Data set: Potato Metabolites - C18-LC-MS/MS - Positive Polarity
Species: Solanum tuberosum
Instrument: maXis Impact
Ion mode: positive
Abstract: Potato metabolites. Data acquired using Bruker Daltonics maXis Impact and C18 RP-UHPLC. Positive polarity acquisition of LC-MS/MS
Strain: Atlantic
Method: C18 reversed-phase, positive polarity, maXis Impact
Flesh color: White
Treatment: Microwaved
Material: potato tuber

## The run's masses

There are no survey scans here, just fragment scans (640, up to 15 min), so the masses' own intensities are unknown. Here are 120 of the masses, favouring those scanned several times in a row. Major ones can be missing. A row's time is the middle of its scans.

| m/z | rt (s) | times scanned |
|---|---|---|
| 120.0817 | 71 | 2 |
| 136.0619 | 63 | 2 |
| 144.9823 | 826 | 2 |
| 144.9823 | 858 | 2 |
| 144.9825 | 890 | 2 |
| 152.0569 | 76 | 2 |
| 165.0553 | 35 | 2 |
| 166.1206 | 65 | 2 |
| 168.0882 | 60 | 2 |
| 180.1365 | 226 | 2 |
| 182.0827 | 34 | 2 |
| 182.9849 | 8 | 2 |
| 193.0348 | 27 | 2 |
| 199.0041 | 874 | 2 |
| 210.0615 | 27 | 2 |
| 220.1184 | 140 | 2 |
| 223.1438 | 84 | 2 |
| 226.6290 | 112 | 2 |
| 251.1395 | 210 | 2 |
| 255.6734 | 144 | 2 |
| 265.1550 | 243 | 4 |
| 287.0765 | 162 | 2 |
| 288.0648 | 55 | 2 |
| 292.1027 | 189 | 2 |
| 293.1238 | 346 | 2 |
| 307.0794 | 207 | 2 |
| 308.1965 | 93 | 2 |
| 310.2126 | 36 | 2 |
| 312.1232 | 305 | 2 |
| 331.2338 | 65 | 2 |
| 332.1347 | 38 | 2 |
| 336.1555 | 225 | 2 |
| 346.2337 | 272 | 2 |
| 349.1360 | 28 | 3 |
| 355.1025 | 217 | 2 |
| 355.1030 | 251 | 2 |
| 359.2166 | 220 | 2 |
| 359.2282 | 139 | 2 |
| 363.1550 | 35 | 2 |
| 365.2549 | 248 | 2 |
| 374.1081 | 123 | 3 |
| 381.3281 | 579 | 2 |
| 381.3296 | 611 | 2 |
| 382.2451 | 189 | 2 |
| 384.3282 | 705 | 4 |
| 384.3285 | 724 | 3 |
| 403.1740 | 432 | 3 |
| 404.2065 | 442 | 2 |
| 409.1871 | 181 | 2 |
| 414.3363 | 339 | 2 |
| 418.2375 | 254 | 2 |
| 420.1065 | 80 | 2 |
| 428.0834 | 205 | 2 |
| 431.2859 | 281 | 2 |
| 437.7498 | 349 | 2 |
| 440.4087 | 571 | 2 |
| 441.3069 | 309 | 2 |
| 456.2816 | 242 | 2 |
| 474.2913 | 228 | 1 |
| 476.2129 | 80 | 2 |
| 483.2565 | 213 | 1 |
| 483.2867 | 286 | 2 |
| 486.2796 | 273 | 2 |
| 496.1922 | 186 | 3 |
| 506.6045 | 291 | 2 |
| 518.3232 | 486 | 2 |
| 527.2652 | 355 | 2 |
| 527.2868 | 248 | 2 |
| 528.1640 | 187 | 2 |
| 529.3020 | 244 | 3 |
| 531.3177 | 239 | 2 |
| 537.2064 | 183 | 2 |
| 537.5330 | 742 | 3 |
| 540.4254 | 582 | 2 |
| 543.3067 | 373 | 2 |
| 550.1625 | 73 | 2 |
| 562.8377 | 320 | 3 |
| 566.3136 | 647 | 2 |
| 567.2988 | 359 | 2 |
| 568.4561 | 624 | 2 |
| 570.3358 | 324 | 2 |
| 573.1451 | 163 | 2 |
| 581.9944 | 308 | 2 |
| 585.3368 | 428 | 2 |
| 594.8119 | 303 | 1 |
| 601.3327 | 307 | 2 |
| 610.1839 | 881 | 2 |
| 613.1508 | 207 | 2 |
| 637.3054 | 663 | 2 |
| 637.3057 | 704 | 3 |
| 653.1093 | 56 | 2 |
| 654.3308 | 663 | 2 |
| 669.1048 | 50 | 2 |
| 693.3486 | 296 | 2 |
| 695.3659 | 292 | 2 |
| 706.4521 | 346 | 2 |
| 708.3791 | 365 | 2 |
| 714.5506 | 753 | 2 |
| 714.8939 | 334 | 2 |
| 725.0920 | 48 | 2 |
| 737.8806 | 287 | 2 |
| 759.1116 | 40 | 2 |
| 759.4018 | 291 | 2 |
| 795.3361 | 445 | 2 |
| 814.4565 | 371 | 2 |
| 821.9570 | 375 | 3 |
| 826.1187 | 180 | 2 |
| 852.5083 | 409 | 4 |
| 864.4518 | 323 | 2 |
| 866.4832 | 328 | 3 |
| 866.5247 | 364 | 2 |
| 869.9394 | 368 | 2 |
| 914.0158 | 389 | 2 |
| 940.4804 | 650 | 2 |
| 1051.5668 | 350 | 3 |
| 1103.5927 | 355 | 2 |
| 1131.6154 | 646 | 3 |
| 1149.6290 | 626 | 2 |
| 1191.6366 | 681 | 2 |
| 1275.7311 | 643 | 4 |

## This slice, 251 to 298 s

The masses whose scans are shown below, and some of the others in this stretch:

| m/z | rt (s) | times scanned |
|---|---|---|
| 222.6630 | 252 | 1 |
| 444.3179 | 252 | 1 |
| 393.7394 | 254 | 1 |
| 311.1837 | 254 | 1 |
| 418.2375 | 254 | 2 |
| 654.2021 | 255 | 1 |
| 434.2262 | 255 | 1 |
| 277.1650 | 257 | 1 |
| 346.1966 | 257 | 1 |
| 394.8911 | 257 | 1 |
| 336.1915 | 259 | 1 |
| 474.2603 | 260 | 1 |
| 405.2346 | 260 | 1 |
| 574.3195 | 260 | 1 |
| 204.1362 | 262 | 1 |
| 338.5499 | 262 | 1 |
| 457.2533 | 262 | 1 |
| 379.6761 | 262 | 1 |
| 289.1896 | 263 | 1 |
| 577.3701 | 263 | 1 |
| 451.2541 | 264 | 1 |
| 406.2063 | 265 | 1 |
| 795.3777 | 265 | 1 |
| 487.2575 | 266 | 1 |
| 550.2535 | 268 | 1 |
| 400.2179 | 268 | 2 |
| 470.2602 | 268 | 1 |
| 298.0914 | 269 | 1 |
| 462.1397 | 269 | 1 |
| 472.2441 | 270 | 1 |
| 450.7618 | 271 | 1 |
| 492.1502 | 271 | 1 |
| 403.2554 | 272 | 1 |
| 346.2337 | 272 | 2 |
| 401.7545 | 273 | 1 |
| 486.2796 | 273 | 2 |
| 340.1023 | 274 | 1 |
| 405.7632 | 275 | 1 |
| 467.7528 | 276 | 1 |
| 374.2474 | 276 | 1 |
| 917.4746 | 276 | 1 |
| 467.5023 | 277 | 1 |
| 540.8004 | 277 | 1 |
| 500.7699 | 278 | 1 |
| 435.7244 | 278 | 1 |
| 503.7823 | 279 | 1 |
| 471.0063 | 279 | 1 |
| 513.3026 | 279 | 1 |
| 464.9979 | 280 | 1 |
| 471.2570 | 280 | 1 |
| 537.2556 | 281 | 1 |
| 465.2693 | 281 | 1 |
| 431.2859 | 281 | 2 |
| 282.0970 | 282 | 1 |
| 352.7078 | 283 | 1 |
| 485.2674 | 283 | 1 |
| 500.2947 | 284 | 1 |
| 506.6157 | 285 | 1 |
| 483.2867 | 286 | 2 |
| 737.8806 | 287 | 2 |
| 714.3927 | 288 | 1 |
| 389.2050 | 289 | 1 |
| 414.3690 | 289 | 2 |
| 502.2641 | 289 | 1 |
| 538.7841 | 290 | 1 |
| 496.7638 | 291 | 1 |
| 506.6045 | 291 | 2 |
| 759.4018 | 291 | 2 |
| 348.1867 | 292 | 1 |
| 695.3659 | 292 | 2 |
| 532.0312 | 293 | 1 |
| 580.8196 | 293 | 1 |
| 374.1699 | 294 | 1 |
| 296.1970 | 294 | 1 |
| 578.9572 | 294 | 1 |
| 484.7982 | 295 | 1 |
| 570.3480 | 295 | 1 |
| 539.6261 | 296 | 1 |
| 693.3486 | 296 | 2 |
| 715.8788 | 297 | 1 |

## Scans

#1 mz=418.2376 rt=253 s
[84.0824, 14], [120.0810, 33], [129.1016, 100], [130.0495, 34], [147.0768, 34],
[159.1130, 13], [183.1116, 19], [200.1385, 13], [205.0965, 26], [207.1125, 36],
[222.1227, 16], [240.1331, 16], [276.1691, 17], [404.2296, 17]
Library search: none. Formula candidates: C19H36N3O5S+ 0.11. Fragments with one fitting formula: 130.0495 C5H8NO3+, 120.0810 C8H10N+. Often a marker: 120.0810 (phenylalanine immonium); isomers are possible.

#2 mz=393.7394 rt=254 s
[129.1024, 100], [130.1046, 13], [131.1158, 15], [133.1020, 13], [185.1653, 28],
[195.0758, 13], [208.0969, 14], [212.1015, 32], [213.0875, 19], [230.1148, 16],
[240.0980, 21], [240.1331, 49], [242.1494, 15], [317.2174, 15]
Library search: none. No formula scored well. Fragments with one fitting formula: 133.1020 C10H13+.

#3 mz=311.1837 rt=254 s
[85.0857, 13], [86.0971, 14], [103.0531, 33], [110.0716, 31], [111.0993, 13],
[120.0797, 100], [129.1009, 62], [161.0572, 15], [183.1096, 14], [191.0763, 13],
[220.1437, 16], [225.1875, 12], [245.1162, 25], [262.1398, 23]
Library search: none. No formula scored well. Fragments with one fitting formula: 86.0971 C5H12N+.

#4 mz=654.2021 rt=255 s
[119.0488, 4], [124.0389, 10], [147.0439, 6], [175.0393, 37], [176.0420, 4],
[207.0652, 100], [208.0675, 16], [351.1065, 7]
Tentative composition C29H36NO16+. Confidence 0.69.
Annotated peaks:
351.1065 C17H19O8+
207.0652 C11H11O4+
175.0393 C10H7O3+
147.0439 C9H7O2+
124.0389 C6H6NO2+

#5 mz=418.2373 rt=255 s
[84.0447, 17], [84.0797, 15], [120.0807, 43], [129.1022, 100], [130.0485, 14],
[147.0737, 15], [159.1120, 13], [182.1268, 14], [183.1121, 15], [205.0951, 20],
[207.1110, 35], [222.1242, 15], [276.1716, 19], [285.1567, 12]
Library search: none. No formula scored well. Fragments with one fitting formula: 120.0807 C8H10N+, 84.0797 C5H10N+, 84.0447 C4H6NO+. Often a marker: 120.0807 (phenylalanine immonium), 84.0797 (lysine or pipecolate immonium), 84.0447 (glutamate or glutamine fragment); isomers are possible.

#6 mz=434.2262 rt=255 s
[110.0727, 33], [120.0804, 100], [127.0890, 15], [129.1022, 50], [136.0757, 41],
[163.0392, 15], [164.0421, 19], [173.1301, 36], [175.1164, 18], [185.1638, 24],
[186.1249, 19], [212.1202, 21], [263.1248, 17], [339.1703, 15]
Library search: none. No formula scored well. Fragments with one fitting formula: 120.0804 C8H10N+. Often a marker: 120.0804 (phenylalanine immonium); isomers are possible.

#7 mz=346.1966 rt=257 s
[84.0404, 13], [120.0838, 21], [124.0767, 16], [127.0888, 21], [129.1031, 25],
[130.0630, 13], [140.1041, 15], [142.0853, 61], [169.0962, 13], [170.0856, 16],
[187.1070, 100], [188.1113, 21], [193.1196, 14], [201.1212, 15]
C15H28N3O6+; most likely C15H27N3O6 as [M+H]+. No structure assigned. This scan alone may not settle the call. Confidence 0.92.
Annotated peaks:
193.1196 C10H15N3O+•
187.1070 C8H15N2O3+
169.0962 C8H13N2O2+
142.0853 C7H12NO2+
124.0767 C7H10NO+

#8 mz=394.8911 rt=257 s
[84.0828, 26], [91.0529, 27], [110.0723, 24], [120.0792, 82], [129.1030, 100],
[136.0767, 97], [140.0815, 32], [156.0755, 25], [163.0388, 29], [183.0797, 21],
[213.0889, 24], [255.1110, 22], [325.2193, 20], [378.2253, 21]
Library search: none. No formula scored well. Fragments with one fitting formula: 136.0767 C8H10NO+. Often a marker: 136.0767 (tyrosine immonium); isomers are possible.

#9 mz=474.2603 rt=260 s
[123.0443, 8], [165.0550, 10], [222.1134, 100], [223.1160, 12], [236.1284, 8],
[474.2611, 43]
Likely Di-dihydrocaffeoyl spermidine, O=C(CCc1ccc(O)c(O)c1)NCCCCNCCCNC(=O)CCc1ccc(O)c(O)c1 (C25H35N3O6, [M+H]+). Confidence 0.81. Class: Phenols.
Annotated peaks:
474.2611 precursor
236.1284 C13H18NO3+ (*CCCCNC(=O)CCc1ccc(O)c(O)c1)
222.1134 C12H16NO3+ (*CCCNC(=O)CCc1ccc(O)c(O)c1)
165.0550 C9H9O3+ (*C(=O)CCc1ccc(O)c(O)c1)
123.0443 C7H7O2+ (*Cc1ccc(O)c(O)c1)
Ranked candidates for C25H35N3O6 [M+H]+:
0.81 Di-dihydrocaffeoyl spermidine, O=C(CCc1ccc(O)c(O)c1)NCCCCNCCCNC(=O)CCc1ccc(O)c(O)c1
0.06 NCCCCN(CCCNC(=O)CCc1ccc(O)c(O)c1)C(=O)CCc1ccc(O)c(O)c1
0.03 NCCCNCCCCN(C(=O)CCc1ccc(O)c(O)c1)C(=O)CCc1ccc(O)c(O)c1
0.03 NCCCN(CCCCNC(=O)CCc1ccc(O)c(O)c1)C(=O)CCc1ccc(O)c(O)c1
0.07 something else

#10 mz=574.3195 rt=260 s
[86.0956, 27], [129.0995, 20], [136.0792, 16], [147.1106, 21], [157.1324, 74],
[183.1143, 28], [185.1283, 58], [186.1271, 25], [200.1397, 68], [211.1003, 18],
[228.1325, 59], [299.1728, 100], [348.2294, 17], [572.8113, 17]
C24H44N7O9+; most likely C24H43N7O9 as [M+H]+. No structure assigned. This scan alone may not settle the call. Confidence 0.92.
Annotated peaks:
348.2294 C19H30N3O3+
211.1003 C14H13NO+•
200.1397 C9H18N3O2+
186.1271 C13H16N+
185.1283 C9H17N2O2+
157.1324 C8H17N2O+
86.0956 C5H12N+

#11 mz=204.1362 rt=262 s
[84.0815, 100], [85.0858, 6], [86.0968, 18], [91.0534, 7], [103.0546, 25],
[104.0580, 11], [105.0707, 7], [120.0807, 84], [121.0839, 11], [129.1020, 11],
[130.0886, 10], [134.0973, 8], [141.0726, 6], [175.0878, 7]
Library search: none. No formula scored well. Fragments with one fitting formula: 134.0973 C9H12N+, 86.0968 C5H12N+, 84.0815 C5H10N+. Often a marker: 86.0968 (leucine or isoleucine immonium), 84.0815 (lysine or pipecolate immonium); isomers are possible.

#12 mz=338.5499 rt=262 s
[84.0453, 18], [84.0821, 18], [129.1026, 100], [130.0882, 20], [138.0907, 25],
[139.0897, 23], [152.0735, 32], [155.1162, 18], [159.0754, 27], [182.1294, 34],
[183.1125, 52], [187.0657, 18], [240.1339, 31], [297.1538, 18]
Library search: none. No formula scored well. Fragments with one fitting formula: 84.0453 C4H6NO+. Often a marker: 84.0453 (glutamate or glutamine fragment); isomers are possible.

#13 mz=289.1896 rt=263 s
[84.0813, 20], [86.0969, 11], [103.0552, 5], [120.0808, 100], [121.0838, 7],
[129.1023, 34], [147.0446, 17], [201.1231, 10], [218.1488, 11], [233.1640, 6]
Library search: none. Formula candidates: C17H25N2O2+ 0.25. Fragments with one fitting formula: 120.0808 C8H10N+, 86.0969 C5H12N+, 84.0813 C5H10N+. Often a marker: 120.0808 (phenylalanine immonium), 84.0813 (lysine or pipecolate immonium); isomers are possible.

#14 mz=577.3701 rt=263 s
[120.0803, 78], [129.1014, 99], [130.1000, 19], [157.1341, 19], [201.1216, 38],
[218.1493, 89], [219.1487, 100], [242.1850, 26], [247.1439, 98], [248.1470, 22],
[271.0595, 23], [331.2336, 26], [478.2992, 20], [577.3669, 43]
Tentatively CC(C)CC(NC(=O)C(N)CCCCN)C(=O)NC(C(=O)NC(Cc1ccccc1)C(=O)NC(C)C(=O)O)C(C)C or a related isomer (C29H48N6O6, [M+H]+). Confidence 0.51.
Annotated peaks:
577.3669 precursor
478.2992 C24H40N5O5+ (loss of C5H9NO)
331.2336 C15H31N4O4+
247.1439 C14H19N2O2+
242.1850 C12H24N3O2+
219.1487 C13H19N2O+
218.1493 C9H20N3O3+
157.1341 C8H17N2O+
120.0803 C8H10N+

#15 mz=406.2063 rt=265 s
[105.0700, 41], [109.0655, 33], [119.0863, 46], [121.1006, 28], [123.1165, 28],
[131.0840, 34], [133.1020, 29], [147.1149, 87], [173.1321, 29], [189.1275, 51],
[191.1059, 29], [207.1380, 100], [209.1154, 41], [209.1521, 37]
C18H32NO9+; most likely C18H28O9 as [M+NH4]+. No structure assigned. Confidence 0.88.
Annotated peaks:
209.1521 C13H21O2+
209.1154 C12H17O3+
207.1380 C13H19O2+
191.1059 C12H15O2+
189.1275 C13H17O+
173.1321 C13H17+
133.1020 C10H13+
123.1165 C9H15+
121.1006 C9H13+
119.0863 C9H11+
109.0655 C7H9O+
105.0700 C8H9+

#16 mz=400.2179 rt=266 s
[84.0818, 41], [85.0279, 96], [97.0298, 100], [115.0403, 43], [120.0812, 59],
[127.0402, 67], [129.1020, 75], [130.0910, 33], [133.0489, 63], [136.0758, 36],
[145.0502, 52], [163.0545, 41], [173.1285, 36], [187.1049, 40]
Tentative composition C16H34NO10+. This scan alone may not settle the call.

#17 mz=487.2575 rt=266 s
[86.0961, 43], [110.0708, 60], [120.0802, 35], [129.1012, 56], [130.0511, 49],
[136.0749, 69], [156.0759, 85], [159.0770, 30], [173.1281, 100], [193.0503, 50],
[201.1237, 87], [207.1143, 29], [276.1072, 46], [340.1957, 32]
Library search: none. No formula scored well. Fragments with one fitting formula: 120.0802 C8H10N+, 86.0961 C5H12N+. Often a marker: 120.0802 (phenylalanine immonium), 86.0961 (leucine or isoleucine immonium); isomers are possible.

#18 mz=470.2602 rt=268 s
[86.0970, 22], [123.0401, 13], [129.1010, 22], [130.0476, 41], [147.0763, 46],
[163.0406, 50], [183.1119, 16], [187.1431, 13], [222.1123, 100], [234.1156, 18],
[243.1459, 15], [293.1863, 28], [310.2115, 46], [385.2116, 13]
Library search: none. No formula scored well. Fragments with one fitting formula: 86.0970 C5H12N+. Often a marker: 86.0970 (leucine or isoleucine immonium); isomers are possible.

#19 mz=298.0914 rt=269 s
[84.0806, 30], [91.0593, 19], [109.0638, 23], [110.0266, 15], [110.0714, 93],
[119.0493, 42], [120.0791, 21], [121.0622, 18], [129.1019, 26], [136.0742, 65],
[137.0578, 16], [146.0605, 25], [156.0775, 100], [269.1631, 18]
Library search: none. No formula scored well. Fragments with one fitting formula: 84.0806 C5H10N+. Often a marker: 84.0806 (lysine or pipecolate immonium); isomers are possible.

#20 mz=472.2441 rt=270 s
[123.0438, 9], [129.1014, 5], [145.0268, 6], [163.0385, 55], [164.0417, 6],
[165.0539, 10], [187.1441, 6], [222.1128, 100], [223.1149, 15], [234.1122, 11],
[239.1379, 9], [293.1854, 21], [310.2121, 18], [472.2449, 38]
[M+H]+ of C25H33N3O6; best candidate, uncertain: O=C(C=Cc1ccc(O)c(O)c1)NCCCCNCCCNC(=O)CCc1ccc(O)c(O)c1. Confidence 0.60. Class: Phenols.
Annotated peaks:
472.2449 precursor
310.2121 C16H28N3O3+
293.1854 C16H25N2O3+
239.1379 C12H19N2O3+
234.1122 C13H16NO3+
222.1128 C12H16NO3+
187.1441 C9H19N2O2+
165.0539 C9H9O3+
163.0385 C9H7O3+
123.0438 C7H7O2+
Ranked candidates for C25H33N3O6 [M+H]+:
0.60 O=C(C=Cc1ccc(O)c(O)c1)NCCCCNCCCNC(=O)CCc1ccc(O)c(O)c1
0.40 something else

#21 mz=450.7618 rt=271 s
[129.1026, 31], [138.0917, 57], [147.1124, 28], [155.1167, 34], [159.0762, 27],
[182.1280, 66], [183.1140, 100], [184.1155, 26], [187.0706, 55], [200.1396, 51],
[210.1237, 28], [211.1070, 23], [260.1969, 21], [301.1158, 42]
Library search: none. No formula scored well.

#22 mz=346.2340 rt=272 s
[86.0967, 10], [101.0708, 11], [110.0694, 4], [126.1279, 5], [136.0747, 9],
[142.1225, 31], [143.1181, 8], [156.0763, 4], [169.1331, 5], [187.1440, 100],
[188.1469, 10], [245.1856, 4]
C16H32N3O5+; most likely C16H31N3O5 as [M+H]+. No structure assigned. Confidence 0.97. Class: Polypeptides.
Annotated peaks:
187.1440 C9H19N2O2+
169.1331 C9H17N2O+
156.0763 C6H10N3O2+
143.1181 C7H15N2O+
142.1225 C8H16NO+
136.0747 C8H10NO+
126.1279 C8H16N+
101.0708 C4H9N2O+
86.0967 C5H12N+
Ranked candidates for C16H31N3O5 [M+H]+:
0.10 Thr-Ile-Leu, CCC(C)C(NC(=O)C(N)C(C)O)C(=O)NC(CC(C)C)C(=O)O
0.08 Thr-Ile-Ile, CCC(C)C(NC(=O)C(NC(=O)C(N)C(C)O)C(C)CC)C(=O)O
0.05 Thr-Leu-Ile, CCC(C)C(NC(=O)C(CC(C)C)NC(=O)C(N)C(C)O)C(=O)O
0.04 Thr-Leu-Leu, CC(C)CC(NC(=O)C(CC(C)C)NC(=O)C(N)C(C)O)C(=O)O
0.73 something else

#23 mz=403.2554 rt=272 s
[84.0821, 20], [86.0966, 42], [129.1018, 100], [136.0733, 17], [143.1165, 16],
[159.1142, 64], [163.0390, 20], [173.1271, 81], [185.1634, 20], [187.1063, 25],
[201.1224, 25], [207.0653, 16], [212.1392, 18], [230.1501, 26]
C18H35N4O6+; most likely C18H34N4O6 as [M+H]+. No structure assigned. This scan alone may not settle the call. Confidence 0.90.
Annotated peaks:
230.1501 C10H20N3O3+
212.1392 C10H18N3O2+
201.1224 C9H17N2O3+
187.1063 C8H15N2O3+
185.1634 C10H21N2O+
173.1271 C8H17N2O2+
163.0390 C9H7O3+
143.1165 C7H15N2O+
86.0966 C5H12N+

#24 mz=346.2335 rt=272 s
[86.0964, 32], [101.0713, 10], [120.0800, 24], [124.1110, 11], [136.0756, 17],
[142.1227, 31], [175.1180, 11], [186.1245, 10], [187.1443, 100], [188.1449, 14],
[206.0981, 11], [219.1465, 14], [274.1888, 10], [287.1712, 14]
C16H32N3O5+; most likely C16H31N3O5 as [M+H]+. No structure assigned. Confidence 0.93. Class: Polypeptides. This scan alone may not settle the call.
Annotated peaks:
187.1443 C9H19N2O2+
186.1245 C8H16N3O2+
142.1227 C8H16NO+
136.0756 C8H10NO+
124.1110 C8H14N+
120.0800 C8H10N+
101.0713 C4H9N2O+
86.0964 C5H12N+
Ranked candidates for C16H31N3O5 [M+H]+:
0.09 Thr-Ile-Leu, CCC(C)C(NC(=O)C(N)C(C)O)C(=O)NC(CC(C)C)C(=O)O
0.07 Thr-Ile-Ile, CCC(C)C(NC(=O)C(NC(=O)C(N)C(C)O)C(C)CC)C(=O)O
0.05 Thr-Leu-Ile, CCC(C)C(NC(=O)C(CC(C)C)NC(=O)C(N)C(C)O)C(=O)O
0.04 Thr-Leu-Leu, CC(C)CC(NC(=O)C(CC(C)C)NC(=O)C(N)C(C)O)C(=O)O
0.75 something else

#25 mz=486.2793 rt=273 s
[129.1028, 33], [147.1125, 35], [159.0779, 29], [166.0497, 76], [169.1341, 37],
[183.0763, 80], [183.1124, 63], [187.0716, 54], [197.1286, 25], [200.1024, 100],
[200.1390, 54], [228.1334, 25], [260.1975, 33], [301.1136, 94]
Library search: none. No formula scored well. Fragments with one fitting formula: 169.1341 C9H17N2O+.

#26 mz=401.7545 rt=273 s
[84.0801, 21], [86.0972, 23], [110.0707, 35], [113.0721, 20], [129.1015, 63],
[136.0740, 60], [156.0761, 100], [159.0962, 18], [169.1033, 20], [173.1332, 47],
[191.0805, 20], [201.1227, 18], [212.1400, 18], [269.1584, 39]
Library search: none. No formula scored well. Fragments with one fitting formula: 173.1332 C13H17+, 86.0972 C5H12N+, 84.0801 C5H10N+. Often a marker: 86.0972 (leucine or isoleucine immonium), 84.0801 (lysine or pipecolate immonium); isomers are possible.

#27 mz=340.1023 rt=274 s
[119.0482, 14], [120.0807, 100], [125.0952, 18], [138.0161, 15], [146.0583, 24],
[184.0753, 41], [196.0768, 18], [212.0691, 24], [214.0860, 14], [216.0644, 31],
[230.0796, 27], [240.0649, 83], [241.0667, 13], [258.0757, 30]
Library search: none. Formula candidates: C15H18NO8+ 0.89. Assuming C15H18NO8+: fragments: 258.0757 C14H12NO4+, 240.0649 C14H10NO3+, 230.0796 C13H12NO3+, 216.0644 C12H10NO3+, 214.0860 C13H12NO2+, 212.0691 C13H10NO2+, 196.0768 C13H10NO+, 184.0753 C12H10NO+, 125.0952 C8H13O+, 120.0807 C8H10N+, 119.0482 C8H7O+.

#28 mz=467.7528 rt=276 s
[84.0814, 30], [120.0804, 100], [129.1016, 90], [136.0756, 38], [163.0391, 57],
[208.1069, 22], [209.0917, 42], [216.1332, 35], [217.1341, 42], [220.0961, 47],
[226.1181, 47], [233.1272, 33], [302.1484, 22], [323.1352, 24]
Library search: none. No formula scored well. Fragments with one fitting formula: 120.0804 C8H10N+, 84.0814 C5H10N+. Often a marker: 120.0804 (phenylalanine immonium), 84.0814 (lysine or pipecolate immonium); isomers are possible.

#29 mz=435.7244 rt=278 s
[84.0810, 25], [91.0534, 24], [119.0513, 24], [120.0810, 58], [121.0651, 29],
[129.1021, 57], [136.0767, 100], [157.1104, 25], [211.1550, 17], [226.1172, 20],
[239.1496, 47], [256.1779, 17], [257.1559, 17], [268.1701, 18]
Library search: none. No formula scored well. Fragments with one fitting formula: 136.0767 C8H10NO+, 120.0810 C8H10N+, 84.0810 C5H10N+. Often a marker: 136.0767 (tyrosine immonium), 120.0810 (phenylalanine immonium), 84.0810 (lysine or pipecolate immonium); isomers are possible.

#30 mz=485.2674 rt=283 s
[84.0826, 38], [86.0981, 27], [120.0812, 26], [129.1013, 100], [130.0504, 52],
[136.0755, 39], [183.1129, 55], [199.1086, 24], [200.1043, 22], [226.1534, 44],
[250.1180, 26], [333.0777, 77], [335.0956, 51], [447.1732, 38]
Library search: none. No formula scored well. Fragments with one fitting formula: 130.0504 C5H8NO3+, 120.0812 C8H10N+. Often a marker: 120.0812 (phenylalanine immonium); isomers are possible.

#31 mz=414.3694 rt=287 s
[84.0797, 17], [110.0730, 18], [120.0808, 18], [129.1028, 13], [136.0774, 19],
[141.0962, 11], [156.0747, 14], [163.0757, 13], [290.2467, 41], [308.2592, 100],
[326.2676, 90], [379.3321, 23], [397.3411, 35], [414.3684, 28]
C23H48N3O3+; most likely C23H47N3O3 as [M+H]+. No structure assigned. This scan alone may not settle the call. Confidence 0.71.
Annotated peaks:
414.3684 precursor
397.3411 C23H45N2O3+ (loss of NH3)
379.3321 C23H43N2O2+ (loss of H2O + NH3)
326.2676 C19H36NO3+ (loss of C4H12N2)
163.0757 C10H11O2+
120.0808 C8H10N+
84.0797 C5H10N+
Ranked candidates for C23H47N3O3 [M+H]+:
0.09 NCCCCNCCCNC(=O)CCCCCCCCCCCCCCC(=O)O (in silico)
0.04 CCCCCCCCCCOC(=O)CCCCC(=O)NCCCNCCCCN (in silico)
0.87 something else

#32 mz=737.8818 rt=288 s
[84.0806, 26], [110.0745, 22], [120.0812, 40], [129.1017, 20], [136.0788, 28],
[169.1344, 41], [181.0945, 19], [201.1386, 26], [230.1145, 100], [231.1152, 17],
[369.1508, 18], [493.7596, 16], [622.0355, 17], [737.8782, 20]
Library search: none. No formula scored well. Fragments with one fitting formula: 169.1344 C9H17N2O+, 120.0812 C8H10N+, 84.0806 C5H10N+. Often a marker: 120.0812 (phenylalanine immonium), 84.0806 (lysine or pipecolate immonium); isomers are possible.

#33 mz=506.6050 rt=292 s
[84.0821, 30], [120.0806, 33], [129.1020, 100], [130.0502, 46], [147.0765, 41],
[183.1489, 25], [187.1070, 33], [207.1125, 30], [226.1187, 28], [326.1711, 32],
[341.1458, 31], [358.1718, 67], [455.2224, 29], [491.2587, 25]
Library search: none. No formula scored well. Fragments with one fitting formula: 130.0502 C5H8NO3+, 120.0806 C8H10N+. Often a marker: 120.0806 (phenylalanine immonium); isomers are possible.

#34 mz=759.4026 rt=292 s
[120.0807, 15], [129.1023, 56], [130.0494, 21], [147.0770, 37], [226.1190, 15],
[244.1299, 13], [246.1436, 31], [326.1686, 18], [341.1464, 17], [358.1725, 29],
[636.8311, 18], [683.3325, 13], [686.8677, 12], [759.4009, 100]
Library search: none. No formula scored well. Fragments with one fitting formula: 130.0494 C5H8NO3+, 120.0807 C8H10N+. Often a marker: 120.0807 (phenylalanine immonium); isomers are possible.

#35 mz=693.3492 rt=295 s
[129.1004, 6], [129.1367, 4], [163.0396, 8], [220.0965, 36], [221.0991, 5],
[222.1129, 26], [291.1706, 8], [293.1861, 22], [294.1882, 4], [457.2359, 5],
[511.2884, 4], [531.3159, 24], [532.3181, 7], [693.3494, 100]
Likely O=C(C=Cc1ccc(O)c(O)c1)NCCCN(CCCCNCCCNC(=O)CCc1ccc(O)c(O)c1)C(=O)CCc1ccc(O)c(O)c1 (C37H48N4O9, [M+H]+). Confidence 0.70.
Annotated peaks:
693.3494 precursor
531.3159 C28H43N4O6+
293.1861 C16H25N2O3+ (*CCCCNCCCNC(=O)CCc1ccc(O)c(O)c1)
291.1706 C16H23N2O3+
222.1129 C12H16NO3+
220.0965 C12H14NO3+
163.0396 C9H7O3+ caffeoyl acylium
Ranked candidates for C37H48N4O9 [M+H]+:
0.70 O=C(C=Cc1ccc(O)c(O)c1)NCCCN(CCCCNCCCNC(=O)CCc1ccc(O)c(O)c1)C(=O)CCc1ccc(O)c(O)c1
0.30 something else

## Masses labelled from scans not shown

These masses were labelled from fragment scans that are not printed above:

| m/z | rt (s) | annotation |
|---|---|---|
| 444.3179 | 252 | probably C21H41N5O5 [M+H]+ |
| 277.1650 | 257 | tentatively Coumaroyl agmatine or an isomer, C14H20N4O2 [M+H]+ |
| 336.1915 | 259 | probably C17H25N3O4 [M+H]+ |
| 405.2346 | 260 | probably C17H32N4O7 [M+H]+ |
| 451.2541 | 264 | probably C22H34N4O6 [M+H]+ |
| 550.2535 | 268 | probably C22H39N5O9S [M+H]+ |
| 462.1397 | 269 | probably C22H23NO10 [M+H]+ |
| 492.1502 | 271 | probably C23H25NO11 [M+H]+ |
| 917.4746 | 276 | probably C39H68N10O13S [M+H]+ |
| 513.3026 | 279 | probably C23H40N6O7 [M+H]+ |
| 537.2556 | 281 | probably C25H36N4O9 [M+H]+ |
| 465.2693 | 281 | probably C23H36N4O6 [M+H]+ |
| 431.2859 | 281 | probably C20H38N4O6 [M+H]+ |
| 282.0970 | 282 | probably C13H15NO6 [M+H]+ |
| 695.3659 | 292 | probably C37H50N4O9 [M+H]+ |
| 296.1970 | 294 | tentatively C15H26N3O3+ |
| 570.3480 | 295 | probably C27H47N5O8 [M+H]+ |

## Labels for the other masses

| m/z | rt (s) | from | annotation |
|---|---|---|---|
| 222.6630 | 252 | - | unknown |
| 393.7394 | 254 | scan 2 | unknown |
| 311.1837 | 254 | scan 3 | unknown |
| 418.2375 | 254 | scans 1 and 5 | unknown |
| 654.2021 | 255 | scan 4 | tentatively C29H36NO16+ |
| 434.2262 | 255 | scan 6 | unknown |
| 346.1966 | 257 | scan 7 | probably C15H27N3O6 [M+H]+ |
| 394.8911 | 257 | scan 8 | unknown |
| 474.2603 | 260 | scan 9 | likely Di-dihydrocaffeoyl spermidine, C25H35N3O6 [M+H]+ |
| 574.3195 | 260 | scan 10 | probably C24H43N7O9 [M+H]+ |
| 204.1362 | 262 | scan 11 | unknown |
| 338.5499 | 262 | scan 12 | unknown |
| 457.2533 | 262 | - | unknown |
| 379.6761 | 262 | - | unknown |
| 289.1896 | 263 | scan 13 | unknown |
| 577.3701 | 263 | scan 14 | tentatively CC(C)CC(NC(=O)C(N)CCCCN)C(=O)NC(C(=O)NC(Cc1ccccc1)C(=O)NC(C)C(=O)O)C(C)C or an isomer, C29H48N6O6 [M+H]+ |
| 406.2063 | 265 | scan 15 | probably C18H28O9 [M+NH4]+ |
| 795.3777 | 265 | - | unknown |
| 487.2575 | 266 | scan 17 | unknown |
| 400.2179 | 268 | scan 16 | tentatively C16H34NO10+ |
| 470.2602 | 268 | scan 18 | unknown |
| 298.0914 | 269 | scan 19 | unknown |
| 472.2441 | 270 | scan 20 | tentatively O=C(C=Cc1ccc(O)c(O)c1)NCCCCNCCCNC(=O)CCc1ccc(O)c(O)c1, C25H33N3O6 [M+H]+ |
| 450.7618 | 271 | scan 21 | unknown |
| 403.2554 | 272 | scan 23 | probably C18H34N4O6 [M+H]+ |
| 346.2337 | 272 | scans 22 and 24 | probably C16H31N3O5 [M+H]+ |
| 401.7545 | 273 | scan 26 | unknown |
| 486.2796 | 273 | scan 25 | unknown |
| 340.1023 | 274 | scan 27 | unknown |
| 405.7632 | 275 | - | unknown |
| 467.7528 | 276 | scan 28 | unknown |
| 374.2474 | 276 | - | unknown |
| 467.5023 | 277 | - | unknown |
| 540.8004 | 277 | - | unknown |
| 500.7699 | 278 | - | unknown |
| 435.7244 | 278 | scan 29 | unknown |
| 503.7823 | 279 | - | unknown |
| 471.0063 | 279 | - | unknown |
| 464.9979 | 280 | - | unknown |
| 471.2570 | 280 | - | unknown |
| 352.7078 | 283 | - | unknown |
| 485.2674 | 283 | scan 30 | unknown |
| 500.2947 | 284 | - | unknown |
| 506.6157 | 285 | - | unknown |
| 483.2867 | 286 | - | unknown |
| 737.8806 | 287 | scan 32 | unknown |
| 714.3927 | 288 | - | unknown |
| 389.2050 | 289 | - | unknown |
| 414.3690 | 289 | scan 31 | probably C23H47N3O3 [M+H]+ |
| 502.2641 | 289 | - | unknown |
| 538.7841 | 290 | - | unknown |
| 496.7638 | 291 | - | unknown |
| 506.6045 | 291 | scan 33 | unknown |
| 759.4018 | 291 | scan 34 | unknown |
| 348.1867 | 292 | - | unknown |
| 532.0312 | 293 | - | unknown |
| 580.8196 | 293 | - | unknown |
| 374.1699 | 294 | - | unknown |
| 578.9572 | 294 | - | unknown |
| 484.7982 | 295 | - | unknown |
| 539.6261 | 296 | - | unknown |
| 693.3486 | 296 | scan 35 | likely O=C(C=Cc1ccc(O)c(O)c1)NCCCN(CCCCNCCCNC(=O)CCc1ccc(O)c(O)c1)C(=O)CCc1ccc(O)c(O)c1, C37H48N4O9 [M+H]+ |
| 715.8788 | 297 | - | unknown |